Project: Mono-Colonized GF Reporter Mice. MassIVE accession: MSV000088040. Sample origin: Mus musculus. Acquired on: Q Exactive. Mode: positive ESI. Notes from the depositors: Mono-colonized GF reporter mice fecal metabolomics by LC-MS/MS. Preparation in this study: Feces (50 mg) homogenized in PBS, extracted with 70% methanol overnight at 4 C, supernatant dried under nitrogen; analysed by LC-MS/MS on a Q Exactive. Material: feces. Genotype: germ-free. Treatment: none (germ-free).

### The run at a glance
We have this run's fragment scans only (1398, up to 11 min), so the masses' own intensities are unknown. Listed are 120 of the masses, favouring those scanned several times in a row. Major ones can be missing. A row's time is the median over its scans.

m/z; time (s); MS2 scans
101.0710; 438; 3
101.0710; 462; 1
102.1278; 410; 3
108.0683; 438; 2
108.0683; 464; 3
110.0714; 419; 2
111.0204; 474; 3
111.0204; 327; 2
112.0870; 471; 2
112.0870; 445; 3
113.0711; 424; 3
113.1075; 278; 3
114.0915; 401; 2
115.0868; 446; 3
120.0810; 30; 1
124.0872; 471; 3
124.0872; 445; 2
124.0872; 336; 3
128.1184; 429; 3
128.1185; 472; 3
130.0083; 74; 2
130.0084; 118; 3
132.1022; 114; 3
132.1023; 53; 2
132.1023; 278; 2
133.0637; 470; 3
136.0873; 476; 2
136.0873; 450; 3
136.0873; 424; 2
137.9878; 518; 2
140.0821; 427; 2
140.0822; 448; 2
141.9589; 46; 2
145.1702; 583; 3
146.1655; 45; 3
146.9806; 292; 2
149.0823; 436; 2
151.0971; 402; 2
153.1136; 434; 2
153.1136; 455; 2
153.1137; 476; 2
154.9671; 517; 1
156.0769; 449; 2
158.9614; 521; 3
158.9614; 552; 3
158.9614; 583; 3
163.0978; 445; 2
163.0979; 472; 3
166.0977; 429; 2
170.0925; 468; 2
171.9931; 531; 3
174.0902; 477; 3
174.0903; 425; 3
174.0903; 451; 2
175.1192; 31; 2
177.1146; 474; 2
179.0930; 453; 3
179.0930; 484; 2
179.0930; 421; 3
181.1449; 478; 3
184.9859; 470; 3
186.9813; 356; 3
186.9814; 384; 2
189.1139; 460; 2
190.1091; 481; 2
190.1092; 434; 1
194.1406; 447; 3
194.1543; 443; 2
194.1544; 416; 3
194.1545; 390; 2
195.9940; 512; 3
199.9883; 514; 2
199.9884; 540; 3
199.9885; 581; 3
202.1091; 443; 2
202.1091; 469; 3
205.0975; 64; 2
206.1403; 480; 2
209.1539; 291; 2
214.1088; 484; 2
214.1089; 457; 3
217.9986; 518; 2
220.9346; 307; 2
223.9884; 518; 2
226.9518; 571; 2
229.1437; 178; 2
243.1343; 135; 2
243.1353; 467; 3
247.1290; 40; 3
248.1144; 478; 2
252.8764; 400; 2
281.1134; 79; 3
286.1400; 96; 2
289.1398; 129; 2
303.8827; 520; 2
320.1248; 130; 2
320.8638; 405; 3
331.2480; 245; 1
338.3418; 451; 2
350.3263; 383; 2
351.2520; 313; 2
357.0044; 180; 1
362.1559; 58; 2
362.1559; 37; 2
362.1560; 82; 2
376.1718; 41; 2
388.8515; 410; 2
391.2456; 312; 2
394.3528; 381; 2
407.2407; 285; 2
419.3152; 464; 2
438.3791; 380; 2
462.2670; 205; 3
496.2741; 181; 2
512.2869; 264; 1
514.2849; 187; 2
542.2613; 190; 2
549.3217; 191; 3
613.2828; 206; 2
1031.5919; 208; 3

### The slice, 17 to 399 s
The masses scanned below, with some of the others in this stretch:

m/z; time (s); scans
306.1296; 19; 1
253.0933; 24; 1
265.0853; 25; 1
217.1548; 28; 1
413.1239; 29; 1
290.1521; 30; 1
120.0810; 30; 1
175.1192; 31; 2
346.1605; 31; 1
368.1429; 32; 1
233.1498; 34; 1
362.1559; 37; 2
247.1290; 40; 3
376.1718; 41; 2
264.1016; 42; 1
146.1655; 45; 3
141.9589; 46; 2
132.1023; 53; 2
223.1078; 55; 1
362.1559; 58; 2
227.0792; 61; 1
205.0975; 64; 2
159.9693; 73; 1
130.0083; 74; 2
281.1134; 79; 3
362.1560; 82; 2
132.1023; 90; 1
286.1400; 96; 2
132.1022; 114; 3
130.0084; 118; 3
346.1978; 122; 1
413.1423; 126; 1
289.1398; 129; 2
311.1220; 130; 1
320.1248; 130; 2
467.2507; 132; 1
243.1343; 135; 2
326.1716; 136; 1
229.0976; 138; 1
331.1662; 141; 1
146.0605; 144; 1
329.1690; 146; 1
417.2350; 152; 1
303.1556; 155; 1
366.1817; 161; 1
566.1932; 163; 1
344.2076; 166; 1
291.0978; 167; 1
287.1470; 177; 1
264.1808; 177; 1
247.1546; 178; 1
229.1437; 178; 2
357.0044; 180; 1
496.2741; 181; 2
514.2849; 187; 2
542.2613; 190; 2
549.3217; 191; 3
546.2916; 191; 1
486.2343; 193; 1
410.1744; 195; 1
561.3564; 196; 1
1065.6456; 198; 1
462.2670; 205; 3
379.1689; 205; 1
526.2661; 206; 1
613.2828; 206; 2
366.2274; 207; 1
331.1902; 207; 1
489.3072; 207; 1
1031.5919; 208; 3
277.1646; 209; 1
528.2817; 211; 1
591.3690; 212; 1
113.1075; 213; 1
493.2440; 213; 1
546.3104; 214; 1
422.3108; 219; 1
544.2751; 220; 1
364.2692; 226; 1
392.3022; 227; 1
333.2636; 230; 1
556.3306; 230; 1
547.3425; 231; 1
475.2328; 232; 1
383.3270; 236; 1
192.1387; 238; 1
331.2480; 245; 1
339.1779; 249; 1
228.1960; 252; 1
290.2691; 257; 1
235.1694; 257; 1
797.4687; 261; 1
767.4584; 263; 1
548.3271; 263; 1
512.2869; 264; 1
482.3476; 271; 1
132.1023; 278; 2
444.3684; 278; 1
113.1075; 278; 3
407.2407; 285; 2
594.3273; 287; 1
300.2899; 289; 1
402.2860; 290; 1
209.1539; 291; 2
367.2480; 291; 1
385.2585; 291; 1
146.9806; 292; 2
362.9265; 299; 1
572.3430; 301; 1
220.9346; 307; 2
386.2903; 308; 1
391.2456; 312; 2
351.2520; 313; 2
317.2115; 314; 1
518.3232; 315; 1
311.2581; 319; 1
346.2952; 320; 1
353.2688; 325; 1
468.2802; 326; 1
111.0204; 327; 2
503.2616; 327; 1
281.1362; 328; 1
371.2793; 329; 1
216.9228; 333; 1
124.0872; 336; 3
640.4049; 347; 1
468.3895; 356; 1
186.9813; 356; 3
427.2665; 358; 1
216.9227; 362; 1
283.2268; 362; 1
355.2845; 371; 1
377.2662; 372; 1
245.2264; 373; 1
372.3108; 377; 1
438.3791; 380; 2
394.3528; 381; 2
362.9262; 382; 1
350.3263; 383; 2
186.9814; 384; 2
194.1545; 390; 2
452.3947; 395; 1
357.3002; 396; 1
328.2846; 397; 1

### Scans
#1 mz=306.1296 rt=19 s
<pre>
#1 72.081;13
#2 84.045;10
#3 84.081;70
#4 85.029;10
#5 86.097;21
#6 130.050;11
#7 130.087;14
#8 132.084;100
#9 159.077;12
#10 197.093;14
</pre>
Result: Best ion formula, uncertain: C11H20N3O7+. This ion alone may not settle the call.
Peak assignments: 72.081 = C4H10N+; 84.045 = C4H6NO+; 84.081 = C5H10N+; 85.029 = C4H5O2+; 86.097 = C5H12N+; 130.050 = C5H8NO3+; 130.087 = C6H12NO2+; 159.077 = C6H11N2O3+; 197.093 = C9H13N2O3+

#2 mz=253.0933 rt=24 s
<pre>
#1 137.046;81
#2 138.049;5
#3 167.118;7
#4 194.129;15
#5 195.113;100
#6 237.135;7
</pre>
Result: Ion formula C10H13N4O4+; adduct and structure open. Some main peaks are unassigned, so the spectrum may be mixed.

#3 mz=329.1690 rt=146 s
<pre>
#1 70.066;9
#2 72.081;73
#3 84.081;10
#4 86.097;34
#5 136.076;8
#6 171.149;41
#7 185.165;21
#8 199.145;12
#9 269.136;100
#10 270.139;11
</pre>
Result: Fragments with one fitting formula: 136.076 C8H10NO+, 86.097 C5H12N+, 84.081 C5H10N+, 72.081 C4H10N+, 70.066 C4H8N+. Commonly read as 86.097 (leucine or isoleucine immonium), though other structures fit. Formula candidates: C19H25N2OS+, score 0.11.

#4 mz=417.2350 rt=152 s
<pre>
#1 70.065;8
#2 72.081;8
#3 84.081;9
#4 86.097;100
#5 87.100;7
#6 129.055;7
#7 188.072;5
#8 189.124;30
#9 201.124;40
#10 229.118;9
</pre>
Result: Likely formula C18H32N4O7 ([M+H]+, ion C18H33N4O7+). Likely class: Polypeptides.
Peak assignments: 70.065 = C4H8N+; 72.081 = C4H10N+; 84.081 = C5H10N+; 86.097 = C5H12N+; 129.055 = C6H9O3+; 188.072 = C11H10NO2+; 189.124 = C8H17N2O3+; 201.124 = C9H17N2O3+; 229.118 = C10H17N2O4+

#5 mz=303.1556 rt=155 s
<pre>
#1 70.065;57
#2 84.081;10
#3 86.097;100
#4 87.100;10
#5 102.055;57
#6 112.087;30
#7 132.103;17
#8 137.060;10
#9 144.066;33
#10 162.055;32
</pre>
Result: Likely formula C13H22N2O6 ([M+H]+, ion C13H23N2O6+). Likely class: Carboxylic acids and derivatives.
Peak assignments: 70.065 = C4H8N+; 84.081 = C5H10N+; 86.097 = C5H12N+; 102.055 = C4H8NO2+; 132.103 = C6H14NO2+; 137.060 = C8H9O2+; 144.066 = C6H10NO3+; 162.055 = C9H8NO2+

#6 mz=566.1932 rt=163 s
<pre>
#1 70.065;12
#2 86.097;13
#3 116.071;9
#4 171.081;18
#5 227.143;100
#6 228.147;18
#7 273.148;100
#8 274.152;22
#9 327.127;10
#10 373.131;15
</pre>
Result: Fragments with one fitting formula: 116.071 C5H10NO2+, 86.097 C5H12N+, 70.065 C4H8N+. Formula candidates: C32H28N3O7+, score 0.14.

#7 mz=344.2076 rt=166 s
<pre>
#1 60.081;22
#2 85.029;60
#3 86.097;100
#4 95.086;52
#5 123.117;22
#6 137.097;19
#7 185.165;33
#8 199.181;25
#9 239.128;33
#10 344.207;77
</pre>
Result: CAR 10:2;O2, C17H29NO6, [M+H]+; acylcarnitine by its class-specific fragments.
Peak assignments: 60.081 = C3H10N+; 85.029 = C4H5O2+; 86.097 = C5H12N+; 95.086 = C7H11+; 123.117 = C9H15+; 137.097 = C9H13O+; 239.128 = C13H19O4+; 344.207 = precursor

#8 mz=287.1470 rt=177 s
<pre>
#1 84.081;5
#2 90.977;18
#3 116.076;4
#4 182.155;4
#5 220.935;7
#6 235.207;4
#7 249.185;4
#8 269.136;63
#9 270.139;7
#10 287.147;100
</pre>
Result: Losses from the precursor: H2O to 269.136. Fragments with one fitting formula: 84.081 C5H10N+. Formula candidates: C18H23OS+, score 0.15.

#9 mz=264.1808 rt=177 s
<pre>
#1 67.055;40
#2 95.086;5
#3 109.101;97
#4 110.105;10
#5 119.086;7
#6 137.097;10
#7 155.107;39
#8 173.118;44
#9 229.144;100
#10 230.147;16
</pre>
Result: A weak lead: MG 9:1;O, C12H22O5, [M+NH4]+.
Peak assignments: 67.055 = C5H7+; 95.086 = C7H11+; 109.101 = C8H13+; 119.086 = C9H11+; 137.097 = C9H13O+; 155.107 = C9H15O2+; 173.118 = C9H17O3+ (C3H9NO2 lost); 229.144 = C12H21O4+ (H2O + NH3 lost)

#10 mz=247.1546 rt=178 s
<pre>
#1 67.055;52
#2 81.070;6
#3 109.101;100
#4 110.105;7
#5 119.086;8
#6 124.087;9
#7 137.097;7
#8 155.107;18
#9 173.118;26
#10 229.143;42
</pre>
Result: Elutes with scan 9, and together they fit one molecule, C12H22O5, as [M+NH4]+ there and [M+H]+ here. A weak lead: MG 9:1;O, C12H22O5, [M+H]+.
Peak assignments: 67.055 = C5H7+; 81.070 = C6H9+; 109.101 = C8H13+; 119.086 = C9H11+; 137.097 = C9H13O+; 155.107 = C9H15O2+ (C3H8O3 lost); 173.118 = C9H17O3+ (C3H6O2 lost); 229.143 = C12H21O4+ (H2O lost)

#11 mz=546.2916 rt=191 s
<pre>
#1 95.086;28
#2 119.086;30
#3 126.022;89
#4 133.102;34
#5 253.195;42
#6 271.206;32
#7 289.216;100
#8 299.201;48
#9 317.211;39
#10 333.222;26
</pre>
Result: Best ion formula, uncertain: C26H44NO11+.
Peak assignments: 95.086 = C7H11+; 119.086 = C9H11+; 133.102 = C10H13+; 253.195 = C19H25+; 271.206 = C19H27O+; 289.216 = C19H29O2+; 299.201 = C20H27O2+; 317.211 = C20H29O3+; 333.222 = C24H29O+

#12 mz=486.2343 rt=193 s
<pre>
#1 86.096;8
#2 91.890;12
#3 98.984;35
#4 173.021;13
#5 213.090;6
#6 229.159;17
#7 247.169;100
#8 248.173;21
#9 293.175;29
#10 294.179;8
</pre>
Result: Best ion formula, uncertain: C23H36NO10+.
Peak assignments: 213.090 = C14H13O2+; 229.159 = C16H21O+; 247.169 = C16H23O2+; 293.175 = C17H25O4+

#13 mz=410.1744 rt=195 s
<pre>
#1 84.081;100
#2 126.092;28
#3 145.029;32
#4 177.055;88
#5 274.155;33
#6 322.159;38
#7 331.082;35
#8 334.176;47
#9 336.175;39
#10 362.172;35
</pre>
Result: Likely formula C19H27N3O5S ([M+H]+, ion C19H28N3O5S+). A better scan would help confirm this.
Peak assignments: 84.081 = C5H10N+; 126.092 = C7H12NO+; 145.029 = C9H5O2+; 177.055 = C10H9O3+; 274.155 = C15H20N3O2+; 322.159 = C16H24N3O2S+ (C3H4O3 lost); 334.176 = C17H24N3O4+ (C2H4OS lost); 336.175 = C17H26N3O2S+ (C2H2O3 lost); 362.172 = C18H24N3O5+ (CH4S lost)

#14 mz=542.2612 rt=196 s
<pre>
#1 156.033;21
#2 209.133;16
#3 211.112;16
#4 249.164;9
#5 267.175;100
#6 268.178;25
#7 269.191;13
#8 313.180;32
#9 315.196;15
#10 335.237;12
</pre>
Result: Likely formula C26H36O11 ([M+NH4]+, ion C26H40NO11+).
Peak assignments: 209.133 = C16H17+; 211.112 = C15H15O+; 249.164 = C19H21+; 267.175 = C19H23O+; 269.191 = C19H25O+; 313.180 = C20H25O3+; 315.196 = C20H27O3+; 335.237 = C24H31O+

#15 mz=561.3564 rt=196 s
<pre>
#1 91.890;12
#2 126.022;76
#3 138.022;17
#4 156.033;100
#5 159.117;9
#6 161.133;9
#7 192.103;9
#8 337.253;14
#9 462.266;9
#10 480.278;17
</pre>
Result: Likely formula C28H49NO7S ([M+NH4]+, ion C28H53N2O7S+). A better scan would help confirm this.
Peak assignments: 126.022 = C2H8NO3S+; 138.022 = C3H8NO3S+; 156.033 = C3H10NO4S+; 159.117 = C12H15+; 161.133 = C12H17+; 192.103 = C11H14NO2+; 337.253 = C16H37N2O3S+; 462.266 = C26H40NO4S+; 480.278 = C26H42NO5S+
Possible structures for C28H49NO7S [M+NH4]+ (probability): 0.15 CCC1C(O)C2C3CCC(C(C)CCC(=O)NCCS(=O)(=O)O)C3(C)CC(O)C2C2(C)CCC(O)CC12; 0.04 CCOC1CC2CC(O)CCC2(C)C2CC(O)C3(C)C(C(C)CCC(=O)NCCS(=O)(=O)O)CCC3C12 (in silico); 0.04 CCOC1CCC2(C)C(C1)CC(O)C1C2CC(O)C2(C)C(C(C)CCC(=O)NCCS(=O)(=O)O)CCC12 (in silico); 0.77 not listed

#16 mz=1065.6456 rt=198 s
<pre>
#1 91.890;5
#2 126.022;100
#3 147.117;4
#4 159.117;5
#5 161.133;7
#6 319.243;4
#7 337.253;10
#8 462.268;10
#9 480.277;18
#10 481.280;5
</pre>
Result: Fragments with one fitting formula: 161.133 C12H17+, 159.117 C12H15+.

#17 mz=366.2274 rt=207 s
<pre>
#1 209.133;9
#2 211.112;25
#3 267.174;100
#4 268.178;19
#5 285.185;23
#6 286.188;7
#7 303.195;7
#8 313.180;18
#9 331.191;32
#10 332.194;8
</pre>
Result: Likely formula C20H28O5 ([M+NH4]+, ion C20H32NO5+). Likely class: Prenol lipids.
Peak assignments: 267.174 = C19H23O+; 285.185 = C19H25O2+; 303.195 = C19H27O3+ (CH5NO2 lost); 313.180 = C20H25O3+ (2 H2O + NH3 lost); 331.191 = C20H27O4+ (H2O + NH3 lost)

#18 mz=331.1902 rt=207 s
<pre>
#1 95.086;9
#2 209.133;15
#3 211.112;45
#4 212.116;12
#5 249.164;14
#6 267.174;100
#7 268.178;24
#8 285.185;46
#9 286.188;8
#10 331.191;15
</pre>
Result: Comes out with scan 17, and together they fit one molecule, C20H28O5, as [M+NH4]+ there and [M+H-H2O]+ here. That would make the ion C20H27O4+.
Peak assignments: 95.086 = C7H11+; 209.133 = C16H17+; 211.112 = C15H15O+; 249.164 = C19H21+; 267.174 = C19H23O+ (CH2O2 + H2O lost); 285.185 = C19H25O2+ (CH2O2 lost); 331.191 = precursor

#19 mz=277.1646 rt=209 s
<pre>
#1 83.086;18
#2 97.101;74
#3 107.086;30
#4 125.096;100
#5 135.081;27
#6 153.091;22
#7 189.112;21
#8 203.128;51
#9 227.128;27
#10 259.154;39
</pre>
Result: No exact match. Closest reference: MG 9:1;O2 ([M+H]+ 263.1489), shifted by +14.0157 (+CH2). Formula C13H24O6, [M+H]+. The formula is firmer than the structure.
Peak assignments: 83.086 = C6H11+; 97.101 = C7H13+; 107.086 = C8H11+; 125.096 = C8H13O+; 135.081 = C9H11O+; 189.112 = C9H17O4+ (C4H8O2 lost); 203.128 = C10H19O4+ (C3H6O2 lost); 227.128 = C12H19O4+; 259.154 = C13H23O5+ (H2O lost)

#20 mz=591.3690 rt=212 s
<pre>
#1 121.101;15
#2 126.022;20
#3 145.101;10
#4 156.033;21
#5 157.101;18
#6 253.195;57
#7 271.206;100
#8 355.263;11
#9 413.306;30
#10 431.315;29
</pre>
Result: Best ion formula, uncertain: C37H51O6+.
Peak assignments: 121.101 = C9H13+; 145.101 = C11H13+; 157.101 = C12H13+; 253.195 = C19H25+; 271.206 = C19H27O+; 355.263 = C24H35O2+; 413.306 = C27H41O3+; 431.315 = C27H43O4+

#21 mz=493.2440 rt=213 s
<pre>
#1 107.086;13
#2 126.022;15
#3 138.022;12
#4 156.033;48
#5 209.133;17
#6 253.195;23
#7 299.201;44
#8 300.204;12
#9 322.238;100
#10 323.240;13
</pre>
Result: Best ion formula, uncertain: C26H37O9+.

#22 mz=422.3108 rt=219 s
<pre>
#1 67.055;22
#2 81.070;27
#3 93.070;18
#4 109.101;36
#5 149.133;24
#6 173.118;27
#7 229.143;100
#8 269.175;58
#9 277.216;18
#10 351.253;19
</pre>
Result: Probably MG 18:1;O3, C21H40O7, as [M+NH4]+.
Peak assignments: 67.055 = C5H7+; 81.070 = C6H9+; 93.070 = C7H9+; 109.101 = C8H13+; 149.133 = C11H17+; 173.118 = C9H17O3+; 229.143 = C12H21O4+; 277.216 = C18H29O2+; 351.253 = C21H35O4+

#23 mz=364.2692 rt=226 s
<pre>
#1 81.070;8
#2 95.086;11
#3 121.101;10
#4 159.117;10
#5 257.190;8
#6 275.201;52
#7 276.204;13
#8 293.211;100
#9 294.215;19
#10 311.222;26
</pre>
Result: Likely formula C18H34O6 ([M+NH4]+, ion C18H38NO6+). Likely class: Fatty Acyls.
Peak assignments: 81.070 = C6H9+; 95.086 = C7H11+; 121.101 = C9H13+; 159.117 = C12H15+; 275.201 = C18H27O2+; 293.211 = C18H29O3+; 311.222 = C18H31O4+ (2 H2O + NH3 lost)
Possible structures for C18H34O6 [M+NH4]+ (probability): 0.46 Phloionic acid, O=C(O)CCCCCCCC(O)C(O)CCCCCCCC(=O)O; 0.54 not listed

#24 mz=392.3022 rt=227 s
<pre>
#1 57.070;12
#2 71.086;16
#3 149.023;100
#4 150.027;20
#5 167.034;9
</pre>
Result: Fragments with one fitting formula: 71.086 C5H11+, 57.070 C4H9+.

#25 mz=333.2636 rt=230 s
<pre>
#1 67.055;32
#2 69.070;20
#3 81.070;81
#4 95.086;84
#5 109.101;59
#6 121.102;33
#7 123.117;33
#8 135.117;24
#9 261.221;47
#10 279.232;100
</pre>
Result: Likely formula C18H36O5 ([M+H]+, ion C18H37O5+). Likely class: Fatty Acyls.
Peak assignments: 67.055 = C5H7+; 69.070 = C5H9+; 81.070 = C6H9+; 95.086 = C7H11+; 109.101 = C8H13+; 121.102 = C9H13+; 123.117 = C9H15+; 135.117 = C10H15+; 261.221 = C18H29O+; 279.232 = C18H31O2+ (3 H2O lost)
Possible structures for C18H36O5 [M+H]+ (probability): 0.05 CCCCCC(O)C(O)CC(O)CCCCCCCCC(=O)O (in silico); 0.04 9,10,13-trihydroxystearic acid, CCCCCC(O)CCC(O)C(O)CCCCCCCC(=O)O; 0.03 9,12,13-trihydroxyoctadecanoic acid, CCCCCC(O)C(O)CCC(O)CCCCCCCC(=O)O (in silico); 0.88 not listed

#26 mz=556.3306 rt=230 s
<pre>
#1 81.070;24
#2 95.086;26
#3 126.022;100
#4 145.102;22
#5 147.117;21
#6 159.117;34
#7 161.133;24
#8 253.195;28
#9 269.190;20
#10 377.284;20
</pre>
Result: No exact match. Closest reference: taurohyocholic acid, CC(CCC(=O)NCCS(=O)(=O)O)C1CCC2C3C(O)C(O)C4CC(O)CCC4(C)C3CCC12C ([M+H-H2O]+ 498.2884), shifted by +58.0419 (+C3H6O). That gives C29H50NO7S+. The scaffold is a hypothesis.
Peak assignments: 81.070 = C6H9+; 95.086 = C7H11+; 126.022 = C2H8NO3S+; 145.102 = C11H13+; 147.117 = C11H15+; 159.117 = C12H15+; 161.133 = C12H17+; 269.190 = C19H25O+; 377.284 = C27H37O+

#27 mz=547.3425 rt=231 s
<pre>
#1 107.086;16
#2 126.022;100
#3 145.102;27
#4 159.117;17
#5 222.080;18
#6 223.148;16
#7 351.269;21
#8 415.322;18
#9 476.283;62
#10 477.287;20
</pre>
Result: Likely formula C27H47NO7S ([M+NH4]+, ion C27H51N2O7S+). Likely class: Steroids and steroid derivatives.
Peak assignments: 107.086 = C8H11+; 126.022 = C2H8NO3S+; 145.102 = C11H13+; 159.117 = C12H15+; 222.080 = C8H16NO4S+; 476.283 = C27H42NO4S+
Possible structures for C27H47NO7S [M+NH4]+ (probability): 0.12 CC(CCCC(=O)NCCS(=O)(=O)O)C1CCC2C3C(O)CC4CC(O)CCC4(C)C3CC(O)C12C (in silico); 0.88 not listed

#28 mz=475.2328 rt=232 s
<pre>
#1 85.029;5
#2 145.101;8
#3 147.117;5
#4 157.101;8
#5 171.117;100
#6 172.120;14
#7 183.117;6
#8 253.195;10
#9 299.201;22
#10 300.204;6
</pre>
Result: Likely formula C26H34O8 ([M+H]+, ion C26H35O8+).
Peak assignments: 85.029 = C4H5O2+; 145.101 = C11H13+; 147.117 = C11H15+; 157.101 = C12H13+; 171.117 = C13H15+; 183.117 = C14H15+; 253.195 = C19H25+; 299.201 = C20H27O2+

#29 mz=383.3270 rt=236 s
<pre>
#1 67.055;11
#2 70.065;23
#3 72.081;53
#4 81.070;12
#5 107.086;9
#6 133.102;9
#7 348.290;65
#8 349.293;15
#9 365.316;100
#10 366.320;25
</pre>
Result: Likely formula C22H42N2O3 ([M+H]+, ion C22H43N2O3+).
Peak assignments: 67.055 = C5H7+; 70.065 = C4H8N+; 72.081 = C4H10N+; 81.070 = C6H9+; 107.086 = C8H11+; 133.102 = C10H13+; 348.290 = C22H38NO2+ (H2O + NH3 lost); 365.316 = C22H41N2O2+ (H2O lost)

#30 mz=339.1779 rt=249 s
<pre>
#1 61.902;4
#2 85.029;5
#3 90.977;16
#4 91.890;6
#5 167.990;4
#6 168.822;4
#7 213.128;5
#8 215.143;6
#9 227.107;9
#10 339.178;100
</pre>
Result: Best ion formula, uncertain: C16H28NaO6+. This ion alone may not settle the call.

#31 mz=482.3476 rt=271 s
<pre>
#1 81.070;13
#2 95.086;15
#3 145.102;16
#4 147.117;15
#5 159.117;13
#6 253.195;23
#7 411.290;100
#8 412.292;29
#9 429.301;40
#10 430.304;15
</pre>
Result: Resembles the [M+NH4]+ spectrum of trihydroxycholestanoic acid (CC(CCCC(C)C1CCC2C3C(O)CC4CC(O)CCC4(C)C3CC(O)C12C)C(=O)O, m/z 468.3684); the precursor differs by +O -H2. Likely C27H44O6, observed as [M+NH4]+. The link is tentative.
Peak assignments: 81.070 = C6H9+; 95.086 = C7H11+; 145.102 = C11H13+; 147.117 = C11H15+; 159.117 = C12H15+; 253.195 = C19H25+; 411.290 = C27H39O3+; 429.301 = C27H41O4+ (2 H2O + NH3 lost)

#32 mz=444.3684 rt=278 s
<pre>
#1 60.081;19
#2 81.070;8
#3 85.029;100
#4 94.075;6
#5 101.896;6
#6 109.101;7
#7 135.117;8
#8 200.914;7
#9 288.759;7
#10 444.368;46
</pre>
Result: CAR 18:0;O, C25H49NO5, [M+H]+; acylcarnitine by its class-specific fragments.
Peak assignments: 60.081 = C3H10N+; 81.070 = C6H9+; 85.029 = C4H5O2+; 109.101 = C8H13+; 135.117 = C10H15+; 444.368 = precursor

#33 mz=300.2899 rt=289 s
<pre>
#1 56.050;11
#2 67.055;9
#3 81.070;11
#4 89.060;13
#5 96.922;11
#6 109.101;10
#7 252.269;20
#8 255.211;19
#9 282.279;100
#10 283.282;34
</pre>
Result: Likely formula C18H37NO2 ([M+H]+, ion C18H38NO2+).
Peak assignments: 56.050 = C3H6N+; 67.055 = C5H7+; 81.070 = C6H9+; 109.101 = C8H13+; 252.269 = C17H34N+ (CH4O2 lost); 282.279 = C18H36NO+ (H2O lost)

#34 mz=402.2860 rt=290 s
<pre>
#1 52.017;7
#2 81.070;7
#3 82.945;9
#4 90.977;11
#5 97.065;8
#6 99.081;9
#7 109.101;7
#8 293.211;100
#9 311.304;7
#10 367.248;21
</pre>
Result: Best ion formula, uncertain: C21H40NO6+.
Peak assignments: 81.070 = C6H9+; 97.065 = C6H9O+; 99.081 = C6H11O+; 109.101 = C8H13+; 293.211 = C18H29O3+; 367.248 = C21H35O5+ (H2O + NH3 lost)

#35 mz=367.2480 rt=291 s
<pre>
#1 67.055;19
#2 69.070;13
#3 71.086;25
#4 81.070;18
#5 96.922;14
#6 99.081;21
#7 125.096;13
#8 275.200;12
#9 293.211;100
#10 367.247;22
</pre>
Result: Ion formula C21H35O5+; adduct and structure open.
Peak assignments: 67.055 = C5H7+; 69.070 = C5H9+; 71.086 = C5H11+; 81.070 = C6H9+; 99.081 = C6H11O+; 125.096 = C8H13O+; 275.200 = C18H27O2+ (C3H8O3 lost); 293.211 = C18H29O3+ (C3H6O2 lost); 367.247 = precursor

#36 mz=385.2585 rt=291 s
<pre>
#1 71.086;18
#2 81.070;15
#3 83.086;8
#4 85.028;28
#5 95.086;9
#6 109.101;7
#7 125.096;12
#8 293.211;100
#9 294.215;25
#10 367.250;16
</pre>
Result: A weak lead: MG 18:3;O2, C21H36O6, [M+H]+.
Peak assignments: 71.086 = C5H11+; 81.070 = C6H9+; 83.086 = C6H11+; 85.028 = C4H5O2+; 95.086 = C7H11+; 109.101 = C8H13+; 125.096 = C8H13O+; 293.211 = C18H29O3+ (C3H8O3 lost); 367.250 = C21H35O5+ (H2O lost)

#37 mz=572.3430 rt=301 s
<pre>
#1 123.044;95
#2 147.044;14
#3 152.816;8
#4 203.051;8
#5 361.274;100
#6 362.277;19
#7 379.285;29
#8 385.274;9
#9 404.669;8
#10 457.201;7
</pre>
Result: Likely formula C29H46O10 ([M+NH4]+, ion C29H50NO10+).
Peak assignments: 123.044 = C7H7O2+; 147.044 = C9H7O2+; 361.274 = C23H37O3+; 379.285 = C23H39O4+

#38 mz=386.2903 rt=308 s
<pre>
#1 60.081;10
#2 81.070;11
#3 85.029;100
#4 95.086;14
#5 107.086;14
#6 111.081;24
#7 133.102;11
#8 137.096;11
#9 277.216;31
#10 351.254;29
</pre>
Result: [M+H]+ of CAR 14:1;O, C21H39NO5 (rule-based lipid annotation).
Peak assignments: 60.081 = C3H10N+; 81.070 = C6H9+; 85.029 = C4H5O2+; 95.086 = C7H11+; 107.086 = C8H11+; 111.081 = C7H11O+; 133.102 = C10H13+; 137.096 = C9H13O+; 277.216 = C18H29O2+; 351.254 = C21H35O4+ (H2O + NH3 lost)

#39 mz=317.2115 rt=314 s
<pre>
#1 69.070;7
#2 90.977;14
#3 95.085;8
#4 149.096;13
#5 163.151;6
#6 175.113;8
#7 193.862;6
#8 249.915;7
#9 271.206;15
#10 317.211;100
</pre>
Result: Ion formula C20H29O3+; adduct and structure open.
Peak assignments: 69.070 = C5H9+; 95.085 = C7H11+; 149.096 = C10H13O+; 175.113 = C12H15O+; 271.206 = C19H27O+ (CH2O2 lost); 317.211 = precursor
Possible structures for C20H28O3 [M+H]+ (probability): 0.10 Spongia-13(16),14-dien-19-oic acid, CC1(C(=O)O)CCCC2(C)C1CCC1(C)c3cocc3CCC12; 0.09 12-Hydroxydehydroabietic Acid, CC(C)c1cc2c(cc1O)C1(C)CCCC(C)(C(=O)O)C1CC2; 0.81 not listed

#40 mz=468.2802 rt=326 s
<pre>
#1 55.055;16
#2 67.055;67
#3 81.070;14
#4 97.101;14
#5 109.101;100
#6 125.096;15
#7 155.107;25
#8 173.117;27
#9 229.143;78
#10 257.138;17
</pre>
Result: Formula candidates: C21H42NO10+, score 0.77. Top candidate: [M+NH4]+ of C21H38O10. If C21H42NO10+: fragment formulas: 257.138 C13H21O5+, 229.143 C12H21O4+, 173.117 C9H17O3+, 155.107 C9H15O2+, 125.096 C8H13O+, 109.101 C8H13+, 97.101 C7H13+, 81.070 C6H9+, 67.055 C5H7+, 55.055 C4H7+.

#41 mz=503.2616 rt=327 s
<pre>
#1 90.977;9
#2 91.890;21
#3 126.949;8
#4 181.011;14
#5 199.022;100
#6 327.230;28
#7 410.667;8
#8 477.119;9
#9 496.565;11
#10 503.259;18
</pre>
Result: Best ion formula, uncertain: C26H40NaO8+.
Peak assignments: 181.011 = C6H6NaO5+; 199.022 = C6H8NaO6+; 327.230 = C20H32NaO2+; 503.259 = precursor

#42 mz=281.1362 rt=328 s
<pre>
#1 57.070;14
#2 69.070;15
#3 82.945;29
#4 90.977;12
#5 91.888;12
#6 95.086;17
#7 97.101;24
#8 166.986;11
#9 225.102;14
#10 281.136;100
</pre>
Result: Fragments with one fitting formula: 97.101 C7H13+, 95.086 C7H11+, 69.070 C5H9+, 57.070 C4H9+.

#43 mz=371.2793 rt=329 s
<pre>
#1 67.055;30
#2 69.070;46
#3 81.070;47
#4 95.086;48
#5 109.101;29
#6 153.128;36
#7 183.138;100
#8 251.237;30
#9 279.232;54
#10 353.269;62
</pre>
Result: A weak lead: MG 18:2;O, C21H38O5, [M+H]+.
Peak assignments: 67.055 = C5H7+; 69.070 = C5H9+; 81.070 = C6H9+; 95.086 = C7H11+; 109.101 = C8H13+; 153.128 = C10H17O+; 183.138 = C11H19O2+; 251.237 = C17H31O+; 279.232 = C18H31O2+ (C3H8O3 lost); 353.269 = C21H37O4+ (H2O lost)

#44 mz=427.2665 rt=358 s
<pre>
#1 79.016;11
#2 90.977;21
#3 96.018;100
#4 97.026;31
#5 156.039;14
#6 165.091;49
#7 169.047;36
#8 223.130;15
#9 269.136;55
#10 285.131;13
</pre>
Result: Formula candidates: C21H40NaO7+, score 0.19.

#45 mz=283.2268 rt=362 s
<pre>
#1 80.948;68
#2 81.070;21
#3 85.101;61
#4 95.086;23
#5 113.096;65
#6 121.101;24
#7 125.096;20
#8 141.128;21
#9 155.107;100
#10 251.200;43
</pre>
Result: A weak lead: FA 16:2;O methyl ester, C17H30O3, [M+H]+.
Peak assignments: 81.070 = C6H9+; 85.101 = C6H13+; 95.086 = C7H11+; 113.096 = C7H13O+; 121.101 = C9H13+; 125.096 = C8H13O+; 141.128 = C9H17O+; 155.107 = C9H15O2+; 251.200 = C16H27O2+ (CH4O lost)

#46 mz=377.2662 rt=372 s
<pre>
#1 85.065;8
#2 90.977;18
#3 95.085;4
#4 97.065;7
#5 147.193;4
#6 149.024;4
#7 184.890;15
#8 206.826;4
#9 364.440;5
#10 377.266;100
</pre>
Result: Best ion formula, uncertain: C21H38NaO4+. This ion alone may not settle the call.

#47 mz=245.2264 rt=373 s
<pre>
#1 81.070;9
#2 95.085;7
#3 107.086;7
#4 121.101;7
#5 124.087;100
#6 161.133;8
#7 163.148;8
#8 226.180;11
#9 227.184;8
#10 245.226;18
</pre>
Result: Ion formula C18H29+; adduct and structure open. Some main peaks are unassigned, so the spectrum may be mixed.

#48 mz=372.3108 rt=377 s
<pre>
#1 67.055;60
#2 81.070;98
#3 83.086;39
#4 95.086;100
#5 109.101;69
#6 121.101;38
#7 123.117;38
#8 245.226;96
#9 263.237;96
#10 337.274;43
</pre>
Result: [M+NH4]+ of C21H38O4. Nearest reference: MG 18:2; the fit is partial.
Peak assignments: 81.070 = C6H9+; 83.086 = C6H11+; 95.086 = C7H11+; 109.101 = C8H13+; 121.101 = C9H13+; 123.117 = C9H15+; 245.226 = C18H29+; 263.237 = C18H31O+; 337.274 = C21H37O3+ (H2O + NH3 lost)

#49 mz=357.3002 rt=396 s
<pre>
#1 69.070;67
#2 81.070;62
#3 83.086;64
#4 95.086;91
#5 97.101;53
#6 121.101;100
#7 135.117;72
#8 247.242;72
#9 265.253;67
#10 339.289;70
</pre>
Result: A weak lead: MG 18:1, C21H40O4, [M+H]+.
Peak assignments: 69.070 = C5H9+; 81.070 = C6H9+; 83.086 = C6H11+; 95.086 = C7H11+; 97.101 = C7H13+; 121.101 = C9H13+; 135.117 = C10H15+; 247.242 = C18H31+; 265.253 = C18H33O+ (C3H8O3 lost); 339.289 = C21H39O3+ (H2O lost)

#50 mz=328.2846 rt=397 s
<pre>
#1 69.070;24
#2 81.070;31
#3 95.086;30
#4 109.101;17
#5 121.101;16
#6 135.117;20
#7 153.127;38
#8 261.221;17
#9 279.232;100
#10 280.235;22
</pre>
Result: A weak lead: FA 18:2;O methyl ester, C19H34O3, [M+NH4]+.
Peak assignments: 69.070 = C5H9+; 81.070 = C6H9+; 95.086 = C7H11+; 109.101 = C8H13+; 121.101 = C9H13+; 135.117 = C10H15+; 153.127 = C10H17O+; 261.221 = C18H29O+; 279.232 = C18H31O2+

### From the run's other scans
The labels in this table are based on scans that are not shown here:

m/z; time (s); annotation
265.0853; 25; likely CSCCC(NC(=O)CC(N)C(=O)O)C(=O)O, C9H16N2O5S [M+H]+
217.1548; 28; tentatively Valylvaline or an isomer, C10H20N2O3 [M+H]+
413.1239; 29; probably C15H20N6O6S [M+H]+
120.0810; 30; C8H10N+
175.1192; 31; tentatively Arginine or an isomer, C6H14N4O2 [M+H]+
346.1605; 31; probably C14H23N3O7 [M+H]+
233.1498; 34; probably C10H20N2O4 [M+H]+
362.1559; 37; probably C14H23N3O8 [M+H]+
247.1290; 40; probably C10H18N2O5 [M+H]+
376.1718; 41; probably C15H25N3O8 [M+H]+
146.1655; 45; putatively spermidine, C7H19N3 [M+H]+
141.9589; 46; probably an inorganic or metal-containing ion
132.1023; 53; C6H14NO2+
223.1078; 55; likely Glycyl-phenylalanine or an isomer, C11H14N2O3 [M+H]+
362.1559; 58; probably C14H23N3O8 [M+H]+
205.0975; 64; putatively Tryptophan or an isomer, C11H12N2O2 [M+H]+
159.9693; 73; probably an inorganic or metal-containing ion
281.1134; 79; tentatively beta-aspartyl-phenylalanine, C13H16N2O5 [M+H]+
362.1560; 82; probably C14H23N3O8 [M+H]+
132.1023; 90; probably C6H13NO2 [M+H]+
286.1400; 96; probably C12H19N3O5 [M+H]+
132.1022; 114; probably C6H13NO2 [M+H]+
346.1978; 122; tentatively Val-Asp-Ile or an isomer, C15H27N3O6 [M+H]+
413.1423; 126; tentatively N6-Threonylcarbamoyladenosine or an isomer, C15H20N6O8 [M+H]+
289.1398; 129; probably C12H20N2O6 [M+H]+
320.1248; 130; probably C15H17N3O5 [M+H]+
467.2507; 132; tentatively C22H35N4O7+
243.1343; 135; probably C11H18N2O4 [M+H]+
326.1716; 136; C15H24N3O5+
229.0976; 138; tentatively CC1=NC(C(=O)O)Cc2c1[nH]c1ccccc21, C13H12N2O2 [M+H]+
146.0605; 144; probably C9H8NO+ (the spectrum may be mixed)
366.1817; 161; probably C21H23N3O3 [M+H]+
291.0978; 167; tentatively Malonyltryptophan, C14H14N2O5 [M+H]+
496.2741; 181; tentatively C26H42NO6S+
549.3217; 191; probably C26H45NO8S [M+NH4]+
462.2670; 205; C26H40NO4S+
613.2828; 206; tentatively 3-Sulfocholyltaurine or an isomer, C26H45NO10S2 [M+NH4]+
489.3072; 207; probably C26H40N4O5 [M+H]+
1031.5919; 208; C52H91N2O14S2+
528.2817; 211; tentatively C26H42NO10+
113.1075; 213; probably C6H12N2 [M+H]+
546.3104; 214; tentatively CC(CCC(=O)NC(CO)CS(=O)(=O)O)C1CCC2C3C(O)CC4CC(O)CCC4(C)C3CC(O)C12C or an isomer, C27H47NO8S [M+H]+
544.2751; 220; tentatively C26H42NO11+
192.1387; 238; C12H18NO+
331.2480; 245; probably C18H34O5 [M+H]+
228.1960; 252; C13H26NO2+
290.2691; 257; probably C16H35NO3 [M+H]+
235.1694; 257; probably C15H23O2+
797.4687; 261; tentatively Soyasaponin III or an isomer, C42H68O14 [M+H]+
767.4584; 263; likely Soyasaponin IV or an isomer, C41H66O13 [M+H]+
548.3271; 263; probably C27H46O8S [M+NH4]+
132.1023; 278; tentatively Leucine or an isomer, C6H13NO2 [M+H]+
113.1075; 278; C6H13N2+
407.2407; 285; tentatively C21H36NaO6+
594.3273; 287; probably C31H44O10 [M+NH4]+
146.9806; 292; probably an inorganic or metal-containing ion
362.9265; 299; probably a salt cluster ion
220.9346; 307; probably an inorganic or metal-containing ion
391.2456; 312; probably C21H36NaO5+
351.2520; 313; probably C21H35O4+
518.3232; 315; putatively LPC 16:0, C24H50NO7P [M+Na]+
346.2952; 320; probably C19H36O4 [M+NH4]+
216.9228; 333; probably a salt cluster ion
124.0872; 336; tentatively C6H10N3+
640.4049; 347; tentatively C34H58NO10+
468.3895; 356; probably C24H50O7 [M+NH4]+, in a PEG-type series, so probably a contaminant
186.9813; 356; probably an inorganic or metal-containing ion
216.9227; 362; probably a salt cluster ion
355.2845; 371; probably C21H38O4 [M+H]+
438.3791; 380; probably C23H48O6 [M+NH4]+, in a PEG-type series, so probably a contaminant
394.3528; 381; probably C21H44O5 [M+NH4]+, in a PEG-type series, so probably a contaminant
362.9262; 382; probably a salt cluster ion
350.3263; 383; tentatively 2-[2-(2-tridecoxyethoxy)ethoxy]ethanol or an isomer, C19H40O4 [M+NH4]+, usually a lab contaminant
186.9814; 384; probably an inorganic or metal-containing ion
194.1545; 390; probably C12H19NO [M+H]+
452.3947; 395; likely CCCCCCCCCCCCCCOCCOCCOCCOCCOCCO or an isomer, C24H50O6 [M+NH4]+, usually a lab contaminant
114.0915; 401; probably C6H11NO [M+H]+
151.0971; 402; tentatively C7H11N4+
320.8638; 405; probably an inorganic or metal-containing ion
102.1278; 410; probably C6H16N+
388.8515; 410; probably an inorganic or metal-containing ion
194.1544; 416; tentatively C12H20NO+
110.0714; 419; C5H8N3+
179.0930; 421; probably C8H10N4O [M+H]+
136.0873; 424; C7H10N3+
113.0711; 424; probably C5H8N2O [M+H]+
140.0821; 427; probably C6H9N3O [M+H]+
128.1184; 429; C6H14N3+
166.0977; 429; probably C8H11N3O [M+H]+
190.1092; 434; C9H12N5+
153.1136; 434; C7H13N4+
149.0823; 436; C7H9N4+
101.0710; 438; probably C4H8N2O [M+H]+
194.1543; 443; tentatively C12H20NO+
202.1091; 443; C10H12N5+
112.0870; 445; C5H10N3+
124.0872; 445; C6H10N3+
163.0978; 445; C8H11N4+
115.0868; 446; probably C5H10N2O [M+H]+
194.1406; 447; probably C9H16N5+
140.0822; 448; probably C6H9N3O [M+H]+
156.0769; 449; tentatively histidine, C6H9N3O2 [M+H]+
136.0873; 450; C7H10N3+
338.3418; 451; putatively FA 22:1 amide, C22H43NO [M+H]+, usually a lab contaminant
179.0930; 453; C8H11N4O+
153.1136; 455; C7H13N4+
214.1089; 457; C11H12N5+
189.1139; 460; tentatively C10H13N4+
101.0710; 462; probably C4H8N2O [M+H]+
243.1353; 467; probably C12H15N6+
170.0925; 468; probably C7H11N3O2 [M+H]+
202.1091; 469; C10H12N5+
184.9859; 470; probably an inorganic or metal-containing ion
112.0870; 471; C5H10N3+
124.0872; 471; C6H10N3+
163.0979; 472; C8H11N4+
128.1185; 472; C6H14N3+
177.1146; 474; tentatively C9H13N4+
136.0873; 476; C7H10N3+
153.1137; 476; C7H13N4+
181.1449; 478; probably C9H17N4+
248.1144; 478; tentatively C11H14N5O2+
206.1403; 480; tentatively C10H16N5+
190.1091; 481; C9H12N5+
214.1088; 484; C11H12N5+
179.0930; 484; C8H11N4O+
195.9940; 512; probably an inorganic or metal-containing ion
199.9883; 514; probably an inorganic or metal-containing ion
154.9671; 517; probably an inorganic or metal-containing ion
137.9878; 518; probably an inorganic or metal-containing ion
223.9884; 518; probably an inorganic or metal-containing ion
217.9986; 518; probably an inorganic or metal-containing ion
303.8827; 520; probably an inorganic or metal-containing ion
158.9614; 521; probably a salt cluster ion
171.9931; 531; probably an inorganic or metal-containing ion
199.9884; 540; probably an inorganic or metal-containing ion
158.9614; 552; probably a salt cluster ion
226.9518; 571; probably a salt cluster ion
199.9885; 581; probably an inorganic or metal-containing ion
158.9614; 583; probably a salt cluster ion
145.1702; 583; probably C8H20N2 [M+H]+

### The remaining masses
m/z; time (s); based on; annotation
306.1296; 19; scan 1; tentatively C11H20N3O7+
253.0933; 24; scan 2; probably C10H13N4O4+ (the spectrum may be mixed)
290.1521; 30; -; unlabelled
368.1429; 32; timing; probably [M+Na]+ of the molecule that gives 346.1605 (C14H23N3O7)
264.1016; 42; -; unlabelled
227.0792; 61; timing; probably [M+Na]+ of the molecule that gives 205.0975 (putatively Tryptophan or an isomer)
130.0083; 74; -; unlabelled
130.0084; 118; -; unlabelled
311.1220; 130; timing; probably [M+Na]+ of the molecule that gives 289.1398 (C12H20N2O6)
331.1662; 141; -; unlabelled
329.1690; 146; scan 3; unlabelled
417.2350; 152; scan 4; probably C18H32N4O7 [M+H]+
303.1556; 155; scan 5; probably C13H22N2O6 [M+H]+
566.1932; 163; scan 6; unlabelled
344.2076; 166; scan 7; CAR 10:2;O2, C17H29NO6 [M+H]+
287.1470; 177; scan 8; unlabelled
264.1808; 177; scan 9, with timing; probably [M+NH4]+ of the molecule that gives 247.1546 (tentatively MG 9:1;O)
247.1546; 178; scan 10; tentatively MG 9:1;O, C12H22O5 [M+H]+
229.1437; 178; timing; probably [M+H-H2O]+ of the molecule that gives 247.1546 (tentatively MG 9:1;O)
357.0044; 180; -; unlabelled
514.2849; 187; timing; probably [M+H-H2O]+ of the molecule that gives 549.3217 (C26H45NO8S)
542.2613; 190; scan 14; probably C26H36O11 [M+NH4]+
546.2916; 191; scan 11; tentatively C26H44NO11+
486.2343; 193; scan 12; tentatively C23H36NO10+
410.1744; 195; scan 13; probably C19H27N3O5S [M+H]+
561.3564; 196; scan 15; probably C28H49NO7S [M+NH4]+
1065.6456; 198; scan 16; unlabelled
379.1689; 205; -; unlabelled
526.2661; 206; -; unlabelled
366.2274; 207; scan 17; probably C20H28O5 [M+NH4]+
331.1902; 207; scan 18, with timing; probably [M+H-H2O]+ of the molecule that gives 366.2274 (C20H28O5)
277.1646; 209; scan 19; probably C13H24O6 [M+H]+
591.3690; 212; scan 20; tentatively C37H51O6+
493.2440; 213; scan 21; tentatively C26H37O9+
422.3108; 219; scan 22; likely MG 18:1;O3, C21H40O7 [M+NH4]+
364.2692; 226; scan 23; probably C18H34O6 [M+NH4]+
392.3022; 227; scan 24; unlabelled
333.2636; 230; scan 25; probably C18H36O5 [M+H]+
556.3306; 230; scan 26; C29H50NO7S+
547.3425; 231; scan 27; probably C27H47NO7S [M+NH4]+
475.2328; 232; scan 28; probably C26H34O8 [M+H]+
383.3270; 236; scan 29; probably C22H42N2O3 [M+H]+
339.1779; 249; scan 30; tentatively C16H28NaO6+
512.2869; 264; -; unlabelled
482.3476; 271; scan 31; probably C27H44O6 [M+NH4]+
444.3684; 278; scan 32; CAR 18:0;O, C25H49NO5 [M+H]+
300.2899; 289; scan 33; probably C18H37NO2 [M+H]+
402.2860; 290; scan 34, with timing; probably [M+NH4]+ of the molecule that gives 385.2585 (tentatively MG 18:3;O2)
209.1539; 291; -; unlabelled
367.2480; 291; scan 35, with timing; probably [M+H-H2O]+ of the molecule that gives 385.2585 (tentatively MG 18:3;O2)
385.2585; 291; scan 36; tentatively MG 18:3;O2, C21H36O6 [M+H]+
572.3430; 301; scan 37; probably C29H46O10 [M+NH4]+
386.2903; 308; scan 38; CAR 14:1;O, C21H39NO5 [M+H]+
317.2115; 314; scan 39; C20H29O3+
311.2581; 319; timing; probably [M+H-H2O]+ of the molecule that gives 346.2952 (C19H36O4)
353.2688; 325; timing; probably [M+H-H2O]+ of the molecule that gives 371.2793 (tentatively MG 18:2;O)
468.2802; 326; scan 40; unlabelled
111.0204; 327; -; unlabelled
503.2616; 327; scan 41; tentatively C26H40NaO8+
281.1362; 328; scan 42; unlabelled
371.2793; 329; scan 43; tentatively MG 18:2;O, C21H38O5 [M+H]+
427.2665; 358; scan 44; unlabelled
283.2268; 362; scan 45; tentatively FA 16:2;O methyl ester, C17H30O3 [M+H]+
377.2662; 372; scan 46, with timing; probably [M+Na]+ of the molecule that gives 372.3108 (tentatively MG 18:2 or an isomer)
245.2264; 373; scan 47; probably C18H29+ (the spectrum may be mixed)
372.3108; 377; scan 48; tentatively MG 18:2 or an isomer, C21H38O4 [M+NH4]+
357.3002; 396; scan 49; tentatively MG 18:1, C21H40O4 [M+H]+
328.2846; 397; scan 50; tentatively FA 18:2;O methyl ester, C19H34O3 [M+NH4]+
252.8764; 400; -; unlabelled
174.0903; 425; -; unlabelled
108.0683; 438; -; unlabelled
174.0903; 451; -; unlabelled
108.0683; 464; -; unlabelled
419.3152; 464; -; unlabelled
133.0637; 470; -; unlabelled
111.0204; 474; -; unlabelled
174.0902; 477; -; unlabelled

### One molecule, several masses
- At 31 s, 2 masses probably come from one molecule, C14H23N3O7: 346.1605 [M+H]+ and 368.1429 [M+Na]+.
- At 64 s, 2 masses probably come from one molecule, putatively Tryptophan or an isomer (C11H12N2O2): 205.0975 [M+H]+ and 227.0792 [M+Na]+.
- At 129 s, 2 masses probably come from one molecule, C12H20N2O6: 289.1398 [M+H]+ and 311.1220 [M+Na]+.
- At 178 s, 3 masses probably come from one molecule, tentatively MG 9:1;O (C12H22O5): 247.1546 [M+H]+, 264.1808 [M+NH4]+ and 229.1437 [M+H-H2O]+.
- At 191 s, 2 masses probably come from one molecule, C26H45NO8S: 549.3217 [M+NH4]+ and 514.2849 [M+H-H2O]+.
- At 207 s, 2 masses probably come from one molecule, C20H28O5: 366.2274 [M+NH4]+ and 331.1902 [M+H-H2O]+.
- At 291 s, 3 masses probably come from one molecule, tentatively MG 18:3;O2 (C21H36O6): 385.2585 [M+H]+, 402.2860 [M+NH4]+ and 367.2480 [M+H-H2O]+.
- At 320 s, 2 masses probably come from one molecule, C19H36O4: 346.2952 [M+NH4]+ and 311.2581 [M+H-H2O]+.
- At 329 s, 2 masses probably come from one molecule, tentatively MG 18:2;O (C21H38O5): 371.2793 [M+H]+ and 353.2688 [M+H-H2O]+.
- At 377 s, 2 masses probably come from one molecule, tentatively MG 18:2 or an isomer (C21H38O4): 372.3108 [M+NH4]+ and 377.2662 [M+Na]+.